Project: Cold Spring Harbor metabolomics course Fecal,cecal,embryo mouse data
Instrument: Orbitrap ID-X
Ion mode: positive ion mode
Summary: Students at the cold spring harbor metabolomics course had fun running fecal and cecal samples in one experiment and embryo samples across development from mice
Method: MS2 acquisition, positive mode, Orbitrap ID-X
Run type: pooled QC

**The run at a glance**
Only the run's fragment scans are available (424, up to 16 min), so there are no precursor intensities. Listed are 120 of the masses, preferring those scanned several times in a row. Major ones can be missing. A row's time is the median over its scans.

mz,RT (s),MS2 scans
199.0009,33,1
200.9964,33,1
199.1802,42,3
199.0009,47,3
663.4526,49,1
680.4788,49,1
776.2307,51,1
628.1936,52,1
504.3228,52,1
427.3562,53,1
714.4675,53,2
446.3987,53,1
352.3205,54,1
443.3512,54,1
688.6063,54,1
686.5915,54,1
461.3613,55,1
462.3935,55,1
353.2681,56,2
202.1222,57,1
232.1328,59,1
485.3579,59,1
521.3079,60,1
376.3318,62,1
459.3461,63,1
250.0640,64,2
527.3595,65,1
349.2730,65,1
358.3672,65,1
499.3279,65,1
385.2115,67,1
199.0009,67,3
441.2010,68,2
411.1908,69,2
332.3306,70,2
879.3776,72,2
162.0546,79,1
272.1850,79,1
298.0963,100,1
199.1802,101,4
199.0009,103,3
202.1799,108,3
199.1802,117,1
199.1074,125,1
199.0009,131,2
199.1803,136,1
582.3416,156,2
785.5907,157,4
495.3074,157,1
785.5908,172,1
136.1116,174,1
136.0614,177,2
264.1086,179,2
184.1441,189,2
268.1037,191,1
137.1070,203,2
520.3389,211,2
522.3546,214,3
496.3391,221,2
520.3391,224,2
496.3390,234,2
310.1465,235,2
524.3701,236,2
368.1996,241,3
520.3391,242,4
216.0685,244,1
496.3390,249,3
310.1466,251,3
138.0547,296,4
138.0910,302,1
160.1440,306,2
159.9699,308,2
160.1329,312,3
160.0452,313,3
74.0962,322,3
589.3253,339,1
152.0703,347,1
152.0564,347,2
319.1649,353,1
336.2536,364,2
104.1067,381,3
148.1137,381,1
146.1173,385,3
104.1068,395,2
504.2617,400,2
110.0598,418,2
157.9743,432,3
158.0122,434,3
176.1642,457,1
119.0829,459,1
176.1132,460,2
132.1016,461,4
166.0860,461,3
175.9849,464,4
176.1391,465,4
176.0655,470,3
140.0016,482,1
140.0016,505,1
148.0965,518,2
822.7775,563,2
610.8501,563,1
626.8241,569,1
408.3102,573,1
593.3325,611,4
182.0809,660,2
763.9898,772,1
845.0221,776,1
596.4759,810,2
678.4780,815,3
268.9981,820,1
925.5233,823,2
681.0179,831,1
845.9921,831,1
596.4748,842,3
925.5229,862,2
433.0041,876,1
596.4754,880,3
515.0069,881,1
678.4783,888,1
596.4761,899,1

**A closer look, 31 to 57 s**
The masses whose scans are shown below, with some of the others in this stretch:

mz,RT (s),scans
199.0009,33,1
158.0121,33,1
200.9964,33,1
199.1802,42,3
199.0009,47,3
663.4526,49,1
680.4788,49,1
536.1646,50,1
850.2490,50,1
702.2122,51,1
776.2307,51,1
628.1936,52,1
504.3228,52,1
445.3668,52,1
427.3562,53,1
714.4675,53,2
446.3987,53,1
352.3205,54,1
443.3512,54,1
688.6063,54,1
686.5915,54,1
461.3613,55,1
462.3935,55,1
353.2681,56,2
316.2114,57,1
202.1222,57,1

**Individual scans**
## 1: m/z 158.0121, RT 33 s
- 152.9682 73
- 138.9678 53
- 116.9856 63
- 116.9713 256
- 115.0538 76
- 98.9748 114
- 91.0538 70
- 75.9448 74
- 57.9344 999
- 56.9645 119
Reads as inorganic or metal-containing ion.

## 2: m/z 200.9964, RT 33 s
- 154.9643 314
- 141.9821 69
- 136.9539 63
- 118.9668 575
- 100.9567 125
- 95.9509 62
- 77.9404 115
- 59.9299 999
Reads as inorganic or metal-containing ion.

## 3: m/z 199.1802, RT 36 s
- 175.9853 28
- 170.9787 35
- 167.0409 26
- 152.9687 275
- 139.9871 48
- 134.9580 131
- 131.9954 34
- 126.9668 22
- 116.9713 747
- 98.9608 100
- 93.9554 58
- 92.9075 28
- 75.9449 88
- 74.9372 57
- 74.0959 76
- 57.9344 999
Reads as inorganic or metal-containing ion.

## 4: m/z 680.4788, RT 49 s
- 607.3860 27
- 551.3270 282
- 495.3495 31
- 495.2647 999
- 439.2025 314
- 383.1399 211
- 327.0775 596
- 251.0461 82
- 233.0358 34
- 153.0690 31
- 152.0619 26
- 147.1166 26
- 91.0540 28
Ion formula C42H67NO4P+; adduct and structure open.

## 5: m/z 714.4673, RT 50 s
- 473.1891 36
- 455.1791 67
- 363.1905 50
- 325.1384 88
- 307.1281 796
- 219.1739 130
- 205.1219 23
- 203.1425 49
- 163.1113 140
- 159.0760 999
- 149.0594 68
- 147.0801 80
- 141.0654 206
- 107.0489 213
Likely Antioxidant 697, CC(C)(C)c1cc(CCC(=O)OCCNC(=O)C(=O)NCCOC(=O)CCc2cc(C(C)(C)C)c(O)c(C(C)(C)C)c2)cc(C(C)(C)C)c1O (C40H60N2O8, [M+NH4]+). Class: Carboxylic acids and derivatives.
Peak assignments:
325.1384 C15H21N2O6+
219.1739 C15H23O+
203.1425 C14H19O+
163.1113 C11H15O+
159.0760 C6H11N2O3+
149.0594 C9H9O2+
147.0801 C10H11O+
141.0654 C6H9N2O2+
107.0489 C7H7O+ hydroxybenzyl
Structure candidates for C40H60N2O8 [M+NH4]+, most likely first:
85% Antioxidant 697, CC(C)(C)c1cc(CCC(=O)OCCNC(=O)C(=O)NCCOC(=O)CCc2cc(C(C)(C)C)c(O)c(C(C)(C)C)c2)cc(C(C)(C)C)c1O
15% not listed

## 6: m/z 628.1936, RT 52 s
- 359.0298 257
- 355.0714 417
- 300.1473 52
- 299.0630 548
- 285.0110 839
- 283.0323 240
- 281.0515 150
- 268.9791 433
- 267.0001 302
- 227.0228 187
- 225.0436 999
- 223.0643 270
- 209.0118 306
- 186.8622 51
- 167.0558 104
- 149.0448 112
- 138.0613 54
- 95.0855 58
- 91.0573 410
By mass alone: 167.0558 C6H7N4O2+, 149.0448 C6H5N4O+.

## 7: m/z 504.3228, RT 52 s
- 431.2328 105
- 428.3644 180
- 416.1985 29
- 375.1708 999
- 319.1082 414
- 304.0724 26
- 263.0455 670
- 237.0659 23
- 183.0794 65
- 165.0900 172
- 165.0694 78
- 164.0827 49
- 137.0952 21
Best ion formula, uncertain: C29H47NO4P+.

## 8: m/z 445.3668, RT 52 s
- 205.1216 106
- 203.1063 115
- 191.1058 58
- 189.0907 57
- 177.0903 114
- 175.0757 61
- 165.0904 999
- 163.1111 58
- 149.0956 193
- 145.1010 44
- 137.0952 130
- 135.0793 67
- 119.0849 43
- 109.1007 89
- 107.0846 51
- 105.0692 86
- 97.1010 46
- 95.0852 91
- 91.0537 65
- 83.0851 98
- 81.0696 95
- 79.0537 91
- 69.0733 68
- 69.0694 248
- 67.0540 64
C29H49O3+; most likely C29H48O3 as [M+H]+. No structure assigned. Class: Prenol lipids.
Peak assignments:
205.1216 C13H17O2+
203.1063 C13H15O2+
191.1058 C12H15O2+
189.0907 C12H13O2+
177.0903 C11H13O2+
165.0904 C10H13O2+
163.1111 C11H15O+
149.0956 C10H13O+
145.1010 C11H13+
137.0952 C9H13O+
135.0793 C9H11O+
119.0849 C9H11+
109.1007 C8H13+
107.0846 C8H11+
105.0692 C8H9+
97.1010 C7H13+
95.0852 C7H11+
91.0537 C7H7+
83.0851 C6H11+
81.0696 C6H9+
79.0537 C6H7+
69.0694 C5H9+
67.0540 C5H7+
Structure candidates for C29H48O3 [M+H]+, most likely first:
13% Cc1c(C)c2c(c(C)c1O)CC(=O)C(C)(CCCC(C)CCCC(C)CCCC(C)C)O2
3% Cc1c(C)c2c(c(C)c1O)CCC(C)(CCCC(C)CCCC(C)CCCC1(C)CO1)O2 (in silico)
84% not listed

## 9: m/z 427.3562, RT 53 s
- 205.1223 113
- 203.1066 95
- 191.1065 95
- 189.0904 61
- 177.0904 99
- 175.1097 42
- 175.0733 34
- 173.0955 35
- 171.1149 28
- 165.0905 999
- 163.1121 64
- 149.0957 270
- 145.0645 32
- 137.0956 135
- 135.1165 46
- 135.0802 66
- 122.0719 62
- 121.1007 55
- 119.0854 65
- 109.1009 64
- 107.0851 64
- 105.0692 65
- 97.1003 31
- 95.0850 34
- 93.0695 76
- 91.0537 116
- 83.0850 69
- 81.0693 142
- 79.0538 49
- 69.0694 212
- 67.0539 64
Comes out with scan 8, and the two masses fit one molecule, C29H48O3, as [M+H]+ there and [M+H-H2O]+ here. That would make the ion C29H47O2+.
Peak assignments:
191.1065 C12H15O2+
189.0904 C12H13O2+
177.0904 C11H13O2+
165.0905 C10H13O2+
149.0957 C10H13O+
137.0956 C9H13O+
135.1165 C10H15+
135.0802 C9H11O+
121.1007 C9H13+
119.0854 C9H11+
109.1009 C8H13+
107.0851 C8H11+
105.0692 C8H9+
93.0695 C7H9+
91.0537 C7H7+
83.0850 C6H11+
81.0693 C6H9+
79.0538 C6H7+
69.0694 C5H9+
67.0539 C5H7+

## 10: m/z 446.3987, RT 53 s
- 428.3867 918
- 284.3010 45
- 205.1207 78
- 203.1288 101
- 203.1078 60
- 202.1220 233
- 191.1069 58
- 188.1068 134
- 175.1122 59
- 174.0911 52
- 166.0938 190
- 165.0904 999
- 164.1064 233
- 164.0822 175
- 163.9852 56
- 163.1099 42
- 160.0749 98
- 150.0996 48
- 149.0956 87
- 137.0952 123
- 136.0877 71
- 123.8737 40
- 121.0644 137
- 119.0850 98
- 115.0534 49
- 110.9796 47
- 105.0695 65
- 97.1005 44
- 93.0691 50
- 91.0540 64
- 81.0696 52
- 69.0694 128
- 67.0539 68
Best ion formula, uncertain: C29H52NO2+.
Peak assignments:
428.3867 C29H50NO+
205.1207 C13H17O2+
203.1288 C13H17NO+•
202.1220 C13H16NO+
188.1068 C12H14NO+
174.0911 C11H12NO+
165.0904 C10H13O2+
164.1064 C10H14NO+
164.0822 C10H12O2+•
163.1099 C11H15O+
160.0749 C10H10NO+
149.0956 C10H13O+
137.0952 C9H13O+
121.0644 C8H9O+
119.0850 C9H11+
115.0534 C9H7+
105.0695 C8H9+
97.1005 C7H13+
93.0691 C7H9+
91.0540 C7H7+
81.0696 C6H9+
69.0694 C5H9+
67.0539 C5H7+
Structure candidates for C29H48O2 [M+NH4]+, most likely first:
6% C=C(C)CCCC(C)CCCC(C)CCCC1(C)CCc2c(C)c(O)c(C)c(C)c2O1
6% Cc1c(C)c2c(c(C)c1O)CCC(C)(CCCC(C)C=CCC(C)CCCC(C)C)O2
88% not listed

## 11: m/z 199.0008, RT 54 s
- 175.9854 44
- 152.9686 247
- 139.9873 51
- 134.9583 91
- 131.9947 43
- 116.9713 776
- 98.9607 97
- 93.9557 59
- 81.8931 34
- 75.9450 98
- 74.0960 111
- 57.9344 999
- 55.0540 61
Reads as inorganic or metal-containing ion.

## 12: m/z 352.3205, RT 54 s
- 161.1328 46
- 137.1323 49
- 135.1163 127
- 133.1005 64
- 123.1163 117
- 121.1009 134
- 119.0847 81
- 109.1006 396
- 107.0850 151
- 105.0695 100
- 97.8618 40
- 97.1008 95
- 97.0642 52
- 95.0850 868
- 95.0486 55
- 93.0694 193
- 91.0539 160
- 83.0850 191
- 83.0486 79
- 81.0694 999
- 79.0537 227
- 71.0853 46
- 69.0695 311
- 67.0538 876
C22H42NO2+; most likely C22H38O2 as [M+NH4]+. No structure assigned. Class: Fatty Acyls.
Peak assignments:
137.1323 C10H17+
135.1163 C10H15+
133.1005 C10H13+
123.1163 C9H15+
121.1009 C9H13+
119.0847 C9H11+
109.1006 C8H13+
107.0850 C8H11+
105.0695 C8H9+
97.1008 C7H13+
97.0642 C6H9O+
95.0850 C7H11+
95.0486 C6H7O+
93.0694 C7H9+
91.0539 C7H7+
83.0850 C6H11+
83.0486 C5H7O+
81.0694 C6H9+
79.0537 C6H7+
71.0853 C5H11+
69.0695 C5H9+
67.0538 C5H7+

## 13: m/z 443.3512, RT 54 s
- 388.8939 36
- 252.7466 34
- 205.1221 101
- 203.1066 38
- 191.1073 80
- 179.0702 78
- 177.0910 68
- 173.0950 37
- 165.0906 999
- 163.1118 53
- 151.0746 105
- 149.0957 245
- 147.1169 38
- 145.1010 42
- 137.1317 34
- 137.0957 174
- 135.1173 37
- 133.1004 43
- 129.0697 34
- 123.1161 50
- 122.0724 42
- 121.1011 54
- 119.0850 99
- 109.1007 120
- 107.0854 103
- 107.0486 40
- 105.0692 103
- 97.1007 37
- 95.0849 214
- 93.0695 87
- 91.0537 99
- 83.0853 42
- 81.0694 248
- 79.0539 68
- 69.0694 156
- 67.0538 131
Ion formula C29H47O3+; adduct and structure open. Class: Prenol lipids.
Peak assignments:
165.0906 C10H13O2+
151.0746 C9H11O2+
149.0957 C10H13O+
145.1010 C11H13+
137.0957 C9H13O+
133.1004 C10H13+
123.1161 C9H15+
121.1011 C9H13+
119.0850 C9H11+
109.1007 C8H13+
107.0854 C8H11+
107.0486 C7H7O+
105.0692 C8H9+
95.0849 C7H11+
93.0695 C7H9+
91.0537 C7H7+
83.0853 C6H11+
81.0694 C6H9+
79.0539 C6H7+
69.0694 C5H9+
67.0538 C5H7+
Structure candidates, most likely first:
14% 13'-carboxy-alpha-tocopherol, Cc1c(C)c2c(c(C)c1O)CCC(C)(CCCC(C)CCCC(C)CCCC(C)C(=O)O)O2 as [M+H-H2O]+
13% CC(C)=CCCC(C)=CCCC(C)=CCCC(C)(O)CCc1c(C)c(O)c(C)c(C)c1O as [M+H]+
73% not listed

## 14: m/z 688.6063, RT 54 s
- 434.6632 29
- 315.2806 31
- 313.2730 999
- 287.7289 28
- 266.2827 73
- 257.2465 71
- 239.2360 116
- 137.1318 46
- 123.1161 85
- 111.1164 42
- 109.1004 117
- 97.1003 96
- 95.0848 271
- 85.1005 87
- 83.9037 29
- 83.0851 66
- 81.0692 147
Best ion formula, uncertain: C40H82NO7+.

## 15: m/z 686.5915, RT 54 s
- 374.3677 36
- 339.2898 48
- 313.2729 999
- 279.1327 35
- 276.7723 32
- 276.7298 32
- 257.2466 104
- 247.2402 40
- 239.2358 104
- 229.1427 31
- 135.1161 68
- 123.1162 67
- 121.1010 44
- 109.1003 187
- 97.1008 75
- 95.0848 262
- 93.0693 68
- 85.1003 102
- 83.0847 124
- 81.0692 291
C40H80NO7+; most likely C40H76O7 as [M+NH4]+. No structure assigned.
Peak assignments:
257.2466 C16H33O2+
239.2358 C16H31O+
135.1161 C10H15+
123.1162 C9H15+
121.1010 C9H13+
109.1003 C8H13+
97.1008 C7H13+
95.0848 C7H11+
93.0693 C7H9+
85.1003 C6H13+
83.0847 C6H11+
81.0692 C6H9+

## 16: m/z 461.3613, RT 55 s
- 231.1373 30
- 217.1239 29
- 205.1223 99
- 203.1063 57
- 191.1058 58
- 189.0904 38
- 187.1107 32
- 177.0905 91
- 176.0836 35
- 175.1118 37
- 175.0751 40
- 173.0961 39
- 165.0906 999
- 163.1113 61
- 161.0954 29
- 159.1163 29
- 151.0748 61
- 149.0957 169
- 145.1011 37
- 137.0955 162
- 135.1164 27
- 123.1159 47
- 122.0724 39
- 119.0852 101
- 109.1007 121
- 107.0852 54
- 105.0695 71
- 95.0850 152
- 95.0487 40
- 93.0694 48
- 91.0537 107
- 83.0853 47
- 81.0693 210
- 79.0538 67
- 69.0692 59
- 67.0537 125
Ion formula C29H49O4+; adduct and structure open. Class: Prenol lipids.
Peak assignments:
203.1063 C13H15O2+
191.1058 C12H15O2+
177.0905 C11H13O2+
175.0751 C11H11O2+
165.0906 C10H13O2+
163.1113 C11H15O+
151.0748 C9H11O2+
149.0957 C10H13O+
137.0955 C9H13O+
123.1159 C9H15+
119.0852 C9H11+
109.1007 C8H13+
107.0852 C8H11+
105.0695 C8H9+
95.0850 C7H11+
95.0487 C6H7O+
93.0694 C7H9+
91.0537 C7H7+
83.0853 C6H11+
81.0693 C6H9+
79.0538 C6H7+
69.0692 C5H9+
67.0537 C5H7+

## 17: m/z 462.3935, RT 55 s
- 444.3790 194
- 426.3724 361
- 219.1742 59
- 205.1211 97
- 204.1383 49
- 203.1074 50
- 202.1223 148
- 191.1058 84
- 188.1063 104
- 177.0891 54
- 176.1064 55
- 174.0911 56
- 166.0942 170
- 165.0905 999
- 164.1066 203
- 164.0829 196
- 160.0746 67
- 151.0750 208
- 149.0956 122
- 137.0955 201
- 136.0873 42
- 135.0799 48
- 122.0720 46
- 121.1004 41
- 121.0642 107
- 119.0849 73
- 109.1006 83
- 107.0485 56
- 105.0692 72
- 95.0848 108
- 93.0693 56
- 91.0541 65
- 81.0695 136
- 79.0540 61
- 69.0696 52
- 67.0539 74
Comes out with scan 8, and together they fit one molecule, C29H48O3, as [M+H]+ there and [M+NH4]+ here. So this ion is probably C29H52NO3+.
Peak assignments:
205.1211 C13H17O2+
202.1223 C13H16NO+
191.1058 C12H15O2+
188.1063 C12H14NO+
177.0891 C11H13O2+
176.1064 C11H14NO+
174.0911 C11H12NO+
165.0905 C10H13O2+
164.1066 C10H14NO+
164.0829 C10H12O2+•
160.0746 C10H10NO+
151.0750 C9H11O2+
149.0956 C10H13O+
137.0955 C9H13O+
135.0799 C9H11O+
121.1004 C9H13+
121.0642 C8H9O+
119.0849 C9H11+
109.1006 C8H13+
107.0485 C7H7O+
105.0692 C8H9+
95.0848 C7H11+
93.0693 C7H9+
91.0541 C7H7+
81.0695 C6H9+
79.0540 C6H7+
69.0696 C5H9+
67.0539 C5H7+
Structure candidates for C29H51NO3 [M+H]+, most likely first:
14% Cc1c(C)c2c(c(C)c1O)CC(NO)C(C)(CCCC(C)CCCC(C)CCCC(C)C)O2 (in silico)
86% not listed

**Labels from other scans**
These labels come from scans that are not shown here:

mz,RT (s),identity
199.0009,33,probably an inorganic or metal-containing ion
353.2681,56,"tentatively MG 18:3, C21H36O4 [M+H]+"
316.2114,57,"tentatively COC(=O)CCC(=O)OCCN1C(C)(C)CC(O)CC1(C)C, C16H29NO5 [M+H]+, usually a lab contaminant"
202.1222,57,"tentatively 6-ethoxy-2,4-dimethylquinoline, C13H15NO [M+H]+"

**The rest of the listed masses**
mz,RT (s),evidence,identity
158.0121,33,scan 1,probably an inorganic or metal-containing ion
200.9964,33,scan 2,probably an inorganic or metal-containing ion
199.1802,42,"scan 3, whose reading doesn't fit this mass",unknown
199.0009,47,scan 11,probably an inorganic or metal-containing ion
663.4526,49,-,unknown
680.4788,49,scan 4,probably C42H67NO4P+
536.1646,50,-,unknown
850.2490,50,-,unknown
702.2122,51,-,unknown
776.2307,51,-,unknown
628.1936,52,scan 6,unknown
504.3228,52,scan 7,tentatively C29H47NO4P+
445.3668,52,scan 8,probably C29H48O3 [M+H]+
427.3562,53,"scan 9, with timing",probably [M+H-H2O]+ of the molecule that gives 445.3668 (C29H48O3)
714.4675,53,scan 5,"likely Antioxidant 697, C40H60N2O8 [M+NH4]+, usually a lab contaminant"
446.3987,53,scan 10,tentatively C29H52NO2+
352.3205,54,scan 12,probably C22H38O2 [M+NH4]+
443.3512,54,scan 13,C29H47O3+
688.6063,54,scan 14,tentatively C40H82NO7+
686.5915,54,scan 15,probably C40H76O7 [M+NH4]+
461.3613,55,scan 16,C29H49O4+
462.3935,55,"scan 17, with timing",probably [M+NH4]+ of the molecule that gives 445.3668 (C29H48O3)

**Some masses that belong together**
- At 52 s, 3 masses probably come from one molecule, C29H48O3: 445.3668 [M+H]+, 462.3935 [M+NH4]+ and 427.3562 [M+H-H2O]+.